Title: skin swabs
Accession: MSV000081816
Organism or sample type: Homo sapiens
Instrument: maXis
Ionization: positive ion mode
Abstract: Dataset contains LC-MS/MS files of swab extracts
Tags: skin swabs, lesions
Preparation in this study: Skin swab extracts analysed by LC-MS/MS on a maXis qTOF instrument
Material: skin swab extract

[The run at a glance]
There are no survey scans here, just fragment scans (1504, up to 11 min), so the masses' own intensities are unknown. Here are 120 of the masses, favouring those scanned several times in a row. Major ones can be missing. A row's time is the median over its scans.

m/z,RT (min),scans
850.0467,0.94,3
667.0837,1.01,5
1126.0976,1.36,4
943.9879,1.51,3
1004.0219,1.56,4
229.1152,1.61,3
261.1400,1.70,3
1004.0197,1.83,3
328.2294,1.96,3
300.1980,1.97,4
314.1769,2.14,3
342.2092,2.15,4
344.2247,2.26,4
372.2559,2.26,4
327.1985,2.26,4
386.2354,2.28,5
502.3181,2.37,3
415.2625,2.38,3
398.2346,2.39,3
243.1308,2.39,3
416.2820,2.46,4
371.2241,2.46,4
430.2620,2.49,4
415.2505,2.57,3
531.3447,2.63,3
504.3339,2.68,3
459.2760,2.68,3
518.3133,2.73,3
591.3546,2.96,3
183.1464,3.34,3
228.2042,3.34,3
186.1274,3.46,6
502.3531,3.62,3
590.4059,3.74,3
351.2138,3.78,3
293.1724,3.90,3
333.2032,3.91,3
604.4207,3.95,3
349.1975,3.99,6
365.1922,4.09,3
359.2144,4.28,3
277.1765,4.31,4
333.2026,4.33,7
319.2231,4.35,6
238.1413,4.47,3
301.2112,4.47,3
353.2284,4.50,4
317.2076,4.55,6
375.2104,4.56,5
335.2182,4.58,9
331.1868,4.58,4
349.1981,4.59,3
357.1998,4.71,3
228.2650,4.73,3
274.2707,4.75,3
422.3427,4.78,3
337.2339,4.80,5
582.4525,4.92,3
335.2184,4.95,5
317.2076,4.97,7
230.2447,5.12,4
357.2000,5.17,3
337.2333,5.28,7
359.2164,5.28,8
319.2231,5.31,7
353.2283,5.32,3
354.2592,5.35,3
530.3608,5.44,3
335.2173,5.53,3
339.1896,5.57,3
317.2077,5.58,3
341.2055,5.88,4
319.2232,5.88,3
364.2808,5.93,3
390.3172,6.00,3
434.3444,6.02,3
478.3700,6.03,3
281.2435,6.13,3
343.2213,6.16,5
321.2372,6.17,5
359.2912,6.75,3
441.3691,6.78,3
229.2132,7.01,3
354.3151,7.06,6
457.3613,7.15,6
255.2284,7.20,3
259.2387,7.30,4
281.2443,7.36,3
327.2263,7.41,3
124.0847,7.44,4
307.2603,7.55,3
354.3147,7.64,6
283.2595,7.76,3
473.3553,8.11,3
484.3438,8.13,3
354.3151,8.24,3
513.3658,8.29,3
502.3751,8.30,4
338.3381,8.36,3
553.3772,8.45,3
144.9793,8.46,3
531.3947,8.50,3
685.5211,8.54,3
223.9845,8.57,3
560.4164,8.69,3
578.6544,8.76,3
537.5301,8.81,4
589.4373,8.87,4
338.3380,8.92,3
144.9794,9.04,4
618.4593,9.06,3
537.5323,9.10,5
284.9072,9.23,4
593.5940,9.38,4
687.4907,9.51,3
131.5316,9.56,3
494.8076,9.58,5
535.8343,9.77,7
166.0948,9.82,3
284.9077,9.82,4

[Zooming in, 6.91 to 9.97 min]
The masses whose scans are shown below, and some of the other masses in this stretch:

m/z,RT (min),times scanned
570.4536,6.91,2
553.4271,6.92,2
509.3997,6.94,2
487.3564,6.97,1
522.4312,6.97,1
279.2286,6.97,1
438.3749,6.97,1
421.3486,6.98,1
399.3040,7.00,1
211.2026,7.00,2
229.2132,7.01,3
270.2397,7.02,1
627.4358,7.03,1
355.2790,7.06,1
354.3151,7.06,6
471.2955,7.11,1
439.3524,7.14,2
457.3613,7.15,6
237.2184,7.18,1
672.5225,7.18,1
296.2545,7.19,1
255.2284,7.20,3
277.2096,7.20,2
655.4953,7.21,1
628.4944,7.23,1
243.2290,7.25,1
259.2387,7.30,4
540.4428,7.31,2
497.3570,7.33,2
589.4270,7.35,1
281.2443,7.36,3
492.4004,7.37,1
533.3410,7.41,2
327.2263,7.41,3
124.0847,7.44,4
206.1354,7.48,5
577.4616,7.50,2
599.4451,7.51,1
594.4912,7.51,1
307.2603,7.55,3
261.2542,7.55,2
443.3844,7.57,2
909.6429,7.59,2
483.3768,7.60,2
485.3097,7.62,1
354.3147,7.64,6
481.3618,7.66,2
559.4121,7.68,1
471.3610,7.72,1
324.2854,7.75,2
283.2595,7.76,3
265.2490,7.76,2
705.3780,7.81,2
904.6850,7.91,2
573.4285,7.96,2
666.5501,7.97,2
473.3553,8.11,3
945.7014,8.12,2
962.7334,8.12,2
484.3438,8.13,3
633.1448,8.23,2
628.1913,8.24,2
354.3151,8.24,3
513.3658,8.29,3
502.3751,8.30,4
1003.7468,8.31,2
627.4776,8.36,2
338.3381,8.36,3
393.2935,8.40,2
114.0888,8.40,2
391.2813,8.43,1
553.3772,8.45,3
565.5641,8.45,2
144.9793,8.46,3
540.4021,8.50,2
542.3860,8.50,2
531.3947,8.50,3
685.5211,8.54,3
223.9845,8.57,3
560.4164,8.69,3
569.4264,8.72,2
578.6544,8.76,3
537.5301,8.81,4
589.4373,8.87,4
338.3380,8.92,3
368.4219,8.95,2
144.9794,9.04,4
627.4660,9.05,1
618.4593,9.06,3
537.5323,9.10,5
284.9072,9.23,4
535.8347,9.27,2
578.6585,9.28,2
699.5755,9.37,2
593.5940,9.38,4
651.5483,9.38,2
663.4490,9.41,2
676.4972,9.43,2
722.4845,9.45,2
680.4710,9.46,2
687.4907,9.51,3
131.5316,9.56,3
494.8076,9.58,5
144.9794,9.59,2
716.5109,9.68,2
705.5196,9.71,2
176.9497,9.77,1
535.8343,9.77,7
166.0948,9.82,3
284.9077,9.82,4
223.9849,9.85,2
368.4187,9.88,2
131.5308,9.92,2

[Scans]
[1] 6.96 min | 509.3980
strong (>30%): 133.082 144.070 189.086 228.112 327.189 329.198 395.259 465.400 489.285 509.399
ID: Ion formula probably C34H53O3+. A better scan would help confirm this. Much of the strong signal is not assigned to this ion.

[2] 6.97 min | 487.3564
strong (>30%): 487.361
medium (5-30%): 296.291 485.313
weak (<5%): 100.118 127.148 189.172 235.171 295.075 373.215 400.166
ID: Ion formula probably C25H52NaO7+. Another ion of the same compound would help confirm this.

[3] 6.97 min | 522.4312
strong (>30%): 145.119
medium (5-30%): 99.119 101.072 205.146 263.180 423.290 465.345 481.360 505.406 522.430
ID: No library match. Formula: undetermined. Precursor loses NH3 to 505.406. Low-mass fragments fit 101.072 C4H9N2O+.

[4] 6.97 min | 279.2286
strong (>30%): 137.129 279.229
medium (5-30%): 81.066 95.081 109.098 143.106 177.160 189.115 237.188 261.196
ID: Ion formula probably C18H31O2+. A better scan would help confirm this.

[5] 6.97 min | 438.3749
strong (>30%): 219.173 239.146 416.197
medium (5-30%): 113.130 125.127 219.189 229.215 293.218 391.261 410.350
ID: Ion formula C23H52NO6+; adduct and structure open. A better scan would help confirm this. Much of the strong signal is not assigned to this ion.

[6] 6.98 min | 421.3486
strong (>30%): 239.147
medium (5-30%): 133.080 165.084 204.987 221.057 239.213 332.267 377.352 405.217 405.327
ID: Ion formula probably C23H49O6+. A better scan would help confirm this. Much of the strong signal is not assigned to this ion.

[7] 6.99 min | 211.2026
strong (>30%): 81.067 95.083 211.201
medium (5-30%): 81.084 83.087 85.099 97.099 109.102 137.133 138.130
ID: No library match. Formula: undetermined.

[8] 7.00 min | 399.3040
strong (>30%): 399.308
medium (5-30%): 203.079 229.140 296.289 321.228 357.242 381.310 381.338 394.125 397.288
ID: Ion formula probably C21H44NaO5+. Another ion of the same compound would help confirm this.

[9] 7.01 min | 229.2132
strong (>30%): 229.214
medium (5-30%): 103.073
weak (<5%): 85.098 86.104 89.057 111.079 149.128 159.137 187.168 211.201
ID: Ion formula C14H29O2+; adduct and structure open. A better scan would help confirm this.

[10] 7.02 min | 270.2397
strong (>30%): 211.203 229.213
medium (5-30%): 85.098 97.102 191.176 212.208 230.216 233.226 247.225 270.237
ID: Ion formula probably C16H32NO2+. A better scan would help confirm this. Estimated probability 0.78.

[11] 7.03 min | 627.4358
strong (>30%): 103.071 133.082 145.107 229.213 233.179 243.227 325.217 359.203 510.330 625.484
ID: Ion formula C40H60NaO4+; adduct and structure open. A better scan would help confirm this. Much of the strong signal is not assigned to this ion.

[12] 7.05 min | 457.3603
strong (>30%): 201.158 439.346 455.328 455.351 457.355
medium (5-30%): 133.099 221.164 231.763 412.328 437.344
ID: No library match. Formula: undetermined. Precursor loses H2O to 439.346.

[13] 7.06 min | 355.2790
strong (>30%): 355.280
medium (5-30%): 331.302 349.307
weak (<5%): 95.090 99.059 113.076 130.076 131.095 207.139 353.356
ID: Ion formula probably C19H40NaO4+. Another ion of the same compound would help confirm this.

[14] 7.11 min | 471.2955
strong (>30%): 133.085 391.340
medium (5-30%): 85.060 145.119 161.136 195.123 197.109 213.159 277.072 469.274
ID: Ion formula C22H47O8S+; adduct and structure open. A better scan would help confirm this.

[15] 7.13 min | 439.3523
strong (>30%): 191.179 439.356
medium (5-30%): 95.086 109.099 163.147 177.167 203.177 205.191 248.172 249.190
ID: Ion formula probably C30H47O2+. A better scan would help confirm this.

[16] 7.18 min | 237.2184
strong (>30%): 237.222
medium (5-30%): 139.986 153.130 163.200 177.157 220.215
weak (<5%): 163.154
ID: Ion formula probably C16H29O+. A better scan would help confirm this.

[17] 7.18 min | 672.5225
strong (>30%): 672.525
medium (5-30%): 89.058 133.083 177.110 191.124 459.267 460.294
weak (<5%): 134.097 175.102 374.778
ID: Ion formula probably C34H74NO11+. A better scan would help confirm this.

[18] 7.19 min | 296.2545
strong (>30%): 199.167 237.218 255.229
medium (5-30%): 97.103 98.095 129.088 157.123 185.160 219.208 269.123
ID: Ion formula probably C18H34NO2+. Another ion of the same compound would help confirm this. Estimated probability 0.73.

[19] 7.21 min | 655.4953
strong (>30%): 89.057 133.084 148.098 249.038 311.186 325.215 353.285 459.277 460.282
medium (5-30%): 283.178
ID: Ion formula probably C34H71O11+. A better scan would help confirm this.

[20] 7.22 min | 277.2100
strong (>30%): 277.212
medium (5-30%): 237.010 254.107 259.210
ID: Ion formula C16H30NaO2+; adduct and structure open. Another ion of the same compound would help confirm this.

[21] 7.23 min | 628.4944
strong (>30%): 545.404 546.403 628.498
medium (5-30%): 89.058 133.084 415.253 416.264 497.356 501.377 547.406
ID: Ion formula probably C32H70NO10+. A better scan would help confirm this. Much of the strong signal is not assigned to this ion.

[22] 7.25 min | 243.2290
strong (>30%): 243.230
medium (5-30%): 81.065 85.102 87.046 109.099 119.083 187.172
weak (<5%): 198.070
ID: Ion formula probably C15H31O2+. A better scan would help confirm this.

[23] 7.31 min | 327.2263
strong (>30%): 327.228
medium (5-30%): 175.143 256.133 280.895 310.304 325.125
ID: Ion formula C20H32NaO2+; adduct and structure open. Another ion of the same compound would help confirm this.

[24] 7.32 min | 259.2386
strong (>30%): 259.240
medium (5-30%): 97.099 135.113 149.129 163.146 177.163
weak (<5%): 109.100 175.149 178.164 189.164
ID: Ion formula C19H31+; adduct and structure open. A better scan would help confirm this.

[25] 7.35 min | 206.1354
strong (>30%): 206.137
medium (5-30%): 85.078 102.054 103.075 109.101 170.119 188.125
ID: Ion formula C9H20NO4+; adduct and structure open. Estimated probability 0.92.

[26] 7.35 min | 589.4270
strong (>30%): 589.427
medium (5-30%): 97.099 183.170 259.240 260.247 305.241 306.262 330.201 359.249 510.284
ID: Ion formula probably C30H62NaO9+. Another ion of the same compound would help confirm this.

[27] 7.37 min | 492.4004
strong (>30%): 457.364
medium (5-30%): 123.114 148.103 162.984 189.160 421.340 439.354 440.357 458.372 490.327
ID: Ion formula probably C30H54NO4+. A better scan would help confirm this. Estimated probability 0.79.
Candidates for C30H50O4 [M+NH4]+, with the chance of each: Bryodulcosigenin, CC(CCC(O)C(C)(C)O)C1CCC2(C)C3CC=C4C(CCC(O)C4(C)C)C3(C)C(=O)CC12C: 0.11; something else: 0.89

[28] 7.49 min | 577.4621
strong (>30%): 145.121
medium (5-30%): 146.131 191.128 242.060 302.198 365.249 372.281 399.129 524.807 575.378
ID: Ion formula probably C32H65O8+. Another ion of the same compound would help confirm this. Estimated probability 0.63.

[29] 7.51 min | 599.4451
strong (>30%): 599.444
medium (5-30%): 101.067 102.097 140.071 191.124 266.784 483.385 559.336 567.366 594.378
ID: Ion formula probably C32H64NaO8+. Another ion of the same compound would help confirm this.

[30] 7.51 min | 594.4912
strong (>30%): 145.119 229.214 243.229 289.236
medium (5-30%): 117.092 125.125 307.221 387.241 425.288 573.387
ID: Ion formula C32H68NO8+; adduct and structure open. A better scan would help confirm this. Much of the strong signal is not assigned to this ion.

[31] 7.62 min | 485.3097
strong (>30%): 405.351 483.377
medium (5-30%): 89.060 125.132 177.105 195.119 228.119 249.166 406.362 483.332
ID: Ion formula probably C23H49O8S+. A better scan would help confirm this. Much of the strong signal is not assigned to this ion.

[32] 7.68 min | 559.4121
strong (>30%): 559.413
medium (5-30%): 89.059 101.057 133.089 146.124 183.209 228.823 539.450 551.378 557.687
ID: Ion formula probably C29H60NaO8+. Another ion of the same compound would help confirm this.

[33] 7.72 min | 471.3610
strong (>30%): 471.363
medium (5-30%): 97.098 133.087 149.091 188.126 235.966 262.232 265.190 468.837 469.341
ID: Ion formula probably C25H52NaO6+. Another ion of the same compound would help confirm this.

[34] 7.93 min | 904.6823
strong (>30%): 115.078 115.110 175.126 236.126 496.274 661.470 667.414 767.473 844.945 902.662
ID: Ion formula probably C46H98NO15+. Another ion of the same compound would help confirm this.

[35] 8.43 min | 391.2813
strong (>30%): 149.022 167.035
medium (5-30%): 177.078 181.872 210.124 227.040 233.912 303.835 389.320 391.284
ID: [M+H]+ of C24H38O4; a weak lead is Dioctyl Phthalate, CCCCCCCCOC(=O)c1ccccc1C(=O)OCCCCCCCC or something close to it. Estimated probability 0.60.

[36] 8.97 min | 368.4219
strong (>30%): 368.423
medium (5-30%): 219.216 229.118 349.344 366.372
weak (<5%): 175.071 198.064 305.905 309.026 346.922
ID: Ion formula probably C25H54N+. A better scan would help confirm this.

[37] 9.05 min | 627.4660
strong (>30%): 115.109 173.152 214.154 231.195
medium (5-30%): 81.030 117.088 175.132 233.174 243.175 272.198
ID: Ion formula probably C32H67O11+. Estimated probability 0.59.

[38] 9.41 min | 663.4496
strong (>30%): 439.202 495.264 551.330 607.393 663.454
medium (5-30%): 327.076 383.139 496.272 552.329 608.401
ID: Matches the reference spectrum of Tris(2,4-di-tert-butylphenyl)phosphate. Formula C42H63O4P, ion [M+H]+, structure C(C)(C)(C)c1ccc(OP(=O)(Oc2ccc(C(C)(C)C)cc2C(C)(C)C)Oc2ccc(C(C)(C)C)cc2C(C)(C)C)c(C(C)(C)C)c1.

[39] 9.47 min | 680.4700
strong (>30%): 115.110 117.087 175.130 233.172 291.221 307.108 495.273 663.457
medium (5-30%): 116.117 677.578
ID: Comes out with scan 38, and together they fit one molecule, C42H63O4P, as [M+H]+ there and [M+NH4]+ here. Without that clue: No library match. Formula: undetermined. Low-mass fragments fit 116.117 C5H14N3+.

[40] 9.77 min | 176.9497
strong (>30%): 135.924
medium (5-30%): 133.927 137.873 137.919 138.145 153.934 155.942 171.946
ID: Reads as inorganic or metal-containing ion. A better scan would help confirm this. Estimated probability 0.77.

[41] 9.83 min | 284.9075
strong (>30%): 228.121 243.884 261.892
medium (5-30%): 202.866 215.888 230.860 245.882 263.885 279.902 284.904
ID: Reads as inorganic or metal-containing ion. A better scan would help confirm this. Estimated probability 0.53.

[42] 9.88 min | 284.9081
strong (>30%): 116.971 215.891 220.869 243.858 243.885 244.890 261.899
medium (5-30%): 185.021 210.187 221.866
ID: Reads as inorganic or metal-containing ion. A better scan would help confirm this. Estimated probability 0.68.

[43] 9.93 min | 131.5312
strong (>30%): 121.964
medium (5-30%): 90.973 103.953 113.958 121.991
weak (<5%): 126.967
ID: Reads as inorganic or metal-containing ion. Estimated probability 0.80.

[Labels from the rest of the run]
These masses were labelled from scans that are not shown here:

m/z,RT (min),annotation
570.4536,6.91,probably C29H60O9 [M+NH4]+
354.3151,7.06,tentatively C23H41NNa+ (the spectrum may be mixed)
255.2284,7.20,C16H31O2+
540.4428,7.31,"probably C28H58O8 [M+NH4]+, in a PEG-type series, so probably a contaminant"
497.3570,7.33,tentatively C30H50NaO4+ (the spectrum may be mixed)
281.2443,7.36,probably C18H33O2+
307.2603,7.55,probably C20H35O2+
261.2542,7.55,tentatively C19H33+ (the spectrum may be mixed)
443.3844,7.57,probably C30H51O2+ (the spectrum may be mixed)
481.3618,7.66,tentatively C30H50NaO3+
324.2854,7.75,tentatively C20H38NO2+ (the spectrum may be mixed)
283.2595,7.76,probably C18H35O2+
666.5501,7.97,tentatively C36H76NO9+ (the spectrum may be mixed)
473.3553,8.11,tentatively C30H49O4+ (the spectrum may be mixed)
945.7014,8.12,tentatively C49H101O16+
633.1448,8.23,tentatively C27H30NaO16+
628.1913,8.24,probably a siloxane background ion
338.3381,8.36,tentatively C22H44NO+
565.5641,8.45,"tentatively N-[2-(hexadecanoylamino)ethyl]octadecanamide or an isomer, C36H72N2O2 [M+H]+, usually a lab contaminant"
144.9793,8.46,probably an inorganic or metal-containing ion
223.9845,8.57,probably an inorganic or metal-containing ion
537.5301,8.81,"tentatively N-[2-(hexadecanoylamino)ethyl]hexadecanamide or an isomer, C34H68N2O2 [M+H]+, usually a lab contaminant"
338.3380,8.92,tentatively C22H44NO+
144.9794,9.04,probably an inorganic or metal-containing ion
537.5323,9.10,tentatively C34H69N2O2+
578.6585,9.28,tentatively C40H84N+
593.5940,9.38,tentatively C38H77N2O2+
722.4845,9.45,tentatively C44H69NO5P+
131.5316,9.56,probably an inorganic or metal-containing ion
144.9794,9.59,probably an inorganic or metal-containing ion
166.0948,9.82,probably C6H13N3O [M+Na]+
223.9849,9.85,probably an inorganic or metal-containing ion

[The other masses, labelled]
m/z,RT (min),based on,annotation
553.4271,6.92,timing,probably [M+H]+ of the molecule that gives 570.4536 (C29H60O9)
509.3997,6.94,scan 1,"tentatively C34H53O3+ (the spectrum may be mixed), in a PEG-type series, so probably a contaminant"
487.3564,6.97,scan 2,tentatively C25H52NaO7+
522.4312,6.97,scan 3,unknown
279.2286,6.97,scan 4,tentatively C18H31O2+
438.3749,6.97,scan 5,probably C23H52NO6+ (the spectrum may be mixed)
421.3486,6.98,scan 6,"tentatively C23H49O6+ (the spectrum may be mixed), in a PEG-type series, so probably a contaminant"
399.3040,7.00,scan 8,tentatively C21H44NaO5+
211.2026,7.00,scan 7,unknown
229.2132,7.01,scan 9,probably C14H29O2+
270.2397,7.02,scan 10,tentatively C16H32NO2+
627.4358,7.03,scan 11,probably C40H60NaO4+ (the spectrum may be mixed)
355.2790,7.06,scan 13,tentatively C19H40NaO4+
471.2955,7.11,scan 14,probably C22H47O8S+
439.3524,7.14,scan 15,tentatively C30H47O2+
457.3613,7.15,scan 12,unknown
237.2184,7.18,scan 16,tentatively C16H29O+
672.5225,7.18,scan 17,"tentatively C34H74NO11+, in a PEG-type series, so probably a contaminant"
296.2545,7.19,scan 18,tentatively C18H34NO2+
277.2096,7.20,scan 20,probably C16H30NaO2+
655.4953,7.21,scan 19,tentatively C34H71O11+
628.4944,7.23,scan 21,"tentatively C32H70NO10+ (the spectrum may be mixed), in a PEG-type series, so probably a contaminant"
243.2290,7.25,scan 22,tentatively C15H31O2+
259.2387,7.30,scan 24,probably C19H31+
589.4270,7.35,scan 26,tentatively C30H62NaO9+
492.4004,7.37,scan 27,tentatively C30H54NO4+
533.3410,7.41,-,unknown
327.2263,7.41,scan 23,probably C20H32NaO2+
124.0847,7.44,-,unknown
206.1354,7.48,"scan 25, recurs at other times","C9H20NO4+ (perhaps background, or a peak's tail)"
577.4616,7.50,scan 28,tentatively C32H65O8+
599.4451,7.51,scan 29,tentatively C32H64NaO8+
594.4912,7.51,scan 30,probably C32H68NO8+ (the spectrum may be mixed)
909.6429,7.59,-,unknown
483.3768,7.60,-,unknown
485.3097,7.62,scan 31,tentatively C23H49O8S+ (the spectrum may be mixed)
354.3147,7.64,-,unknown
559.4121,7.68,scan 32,tentatively C29H60NaO8+
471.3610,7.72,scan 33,tentatively C25H52NaO6+
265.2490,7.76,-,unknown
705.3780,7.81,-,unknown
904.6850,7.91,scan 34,tentatively C46H98NO15+
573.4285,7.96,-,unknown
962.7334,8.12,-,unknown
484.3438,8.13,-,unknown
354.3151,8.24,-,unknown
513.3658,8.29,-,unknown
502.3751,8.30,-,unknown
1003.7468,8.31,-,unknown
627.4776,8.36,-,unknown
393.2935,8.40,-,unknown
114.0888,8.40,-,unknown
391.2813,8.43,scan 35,"tentatively Dioctyl Phthalate or an isomer, C24H38O4 [M+H]+, usually a lab contaminant"
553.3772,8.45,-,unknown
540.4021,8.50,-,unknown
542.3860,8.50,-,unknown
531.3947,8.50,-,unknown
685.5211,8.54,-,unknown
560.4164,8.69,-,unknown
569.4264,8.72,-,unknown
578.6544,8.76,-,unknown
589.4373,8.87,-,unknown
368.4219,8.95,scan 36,tentatively C25H54N+
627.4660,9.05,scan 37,tentatively C32H67O11+
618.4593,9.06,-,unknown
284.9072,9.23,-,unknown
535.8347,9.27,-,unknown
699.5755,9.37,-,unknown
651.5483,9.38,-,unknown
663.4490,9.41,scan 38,"putatively Tris(2,4-di-tert-butylphenyl)phosphate, C42H63O4P [M+H]+, usually a lab contaminant"
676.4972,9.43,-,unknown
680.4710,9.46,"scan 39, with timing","probably [M+NH4]+ of the molecule that gives 663.4490 (putatively Tris(2,4-di-tert-butylphenyl)phosphate), usually a lab contaminant"
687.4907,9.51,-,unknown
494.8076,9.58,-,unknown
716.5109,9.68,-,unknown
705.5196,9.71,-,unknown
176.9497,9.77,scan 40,probably an inorganic or metal-containing ion
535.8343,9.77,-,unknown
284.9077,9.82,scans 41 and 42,probably an inorganic or metal-containing ion
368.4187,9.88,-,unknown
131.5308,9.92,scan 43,probably an inorganic or metal-containing ion

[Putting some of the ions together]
- At 6.91 min, 2 masses probably come from one molecule, C29H60O9: 570.4536 [M+NH4]+ and 553.4271 [M+H]+.
- At 9.41 min, 2 masses probably come from one molecule, putatively Tris(2,4-di-tert-butylphenyl)phosphate (C42H63O4P), usually a lab contaminant: 663.4490 [M+H]+ and 680.4710 [M+NH4]+.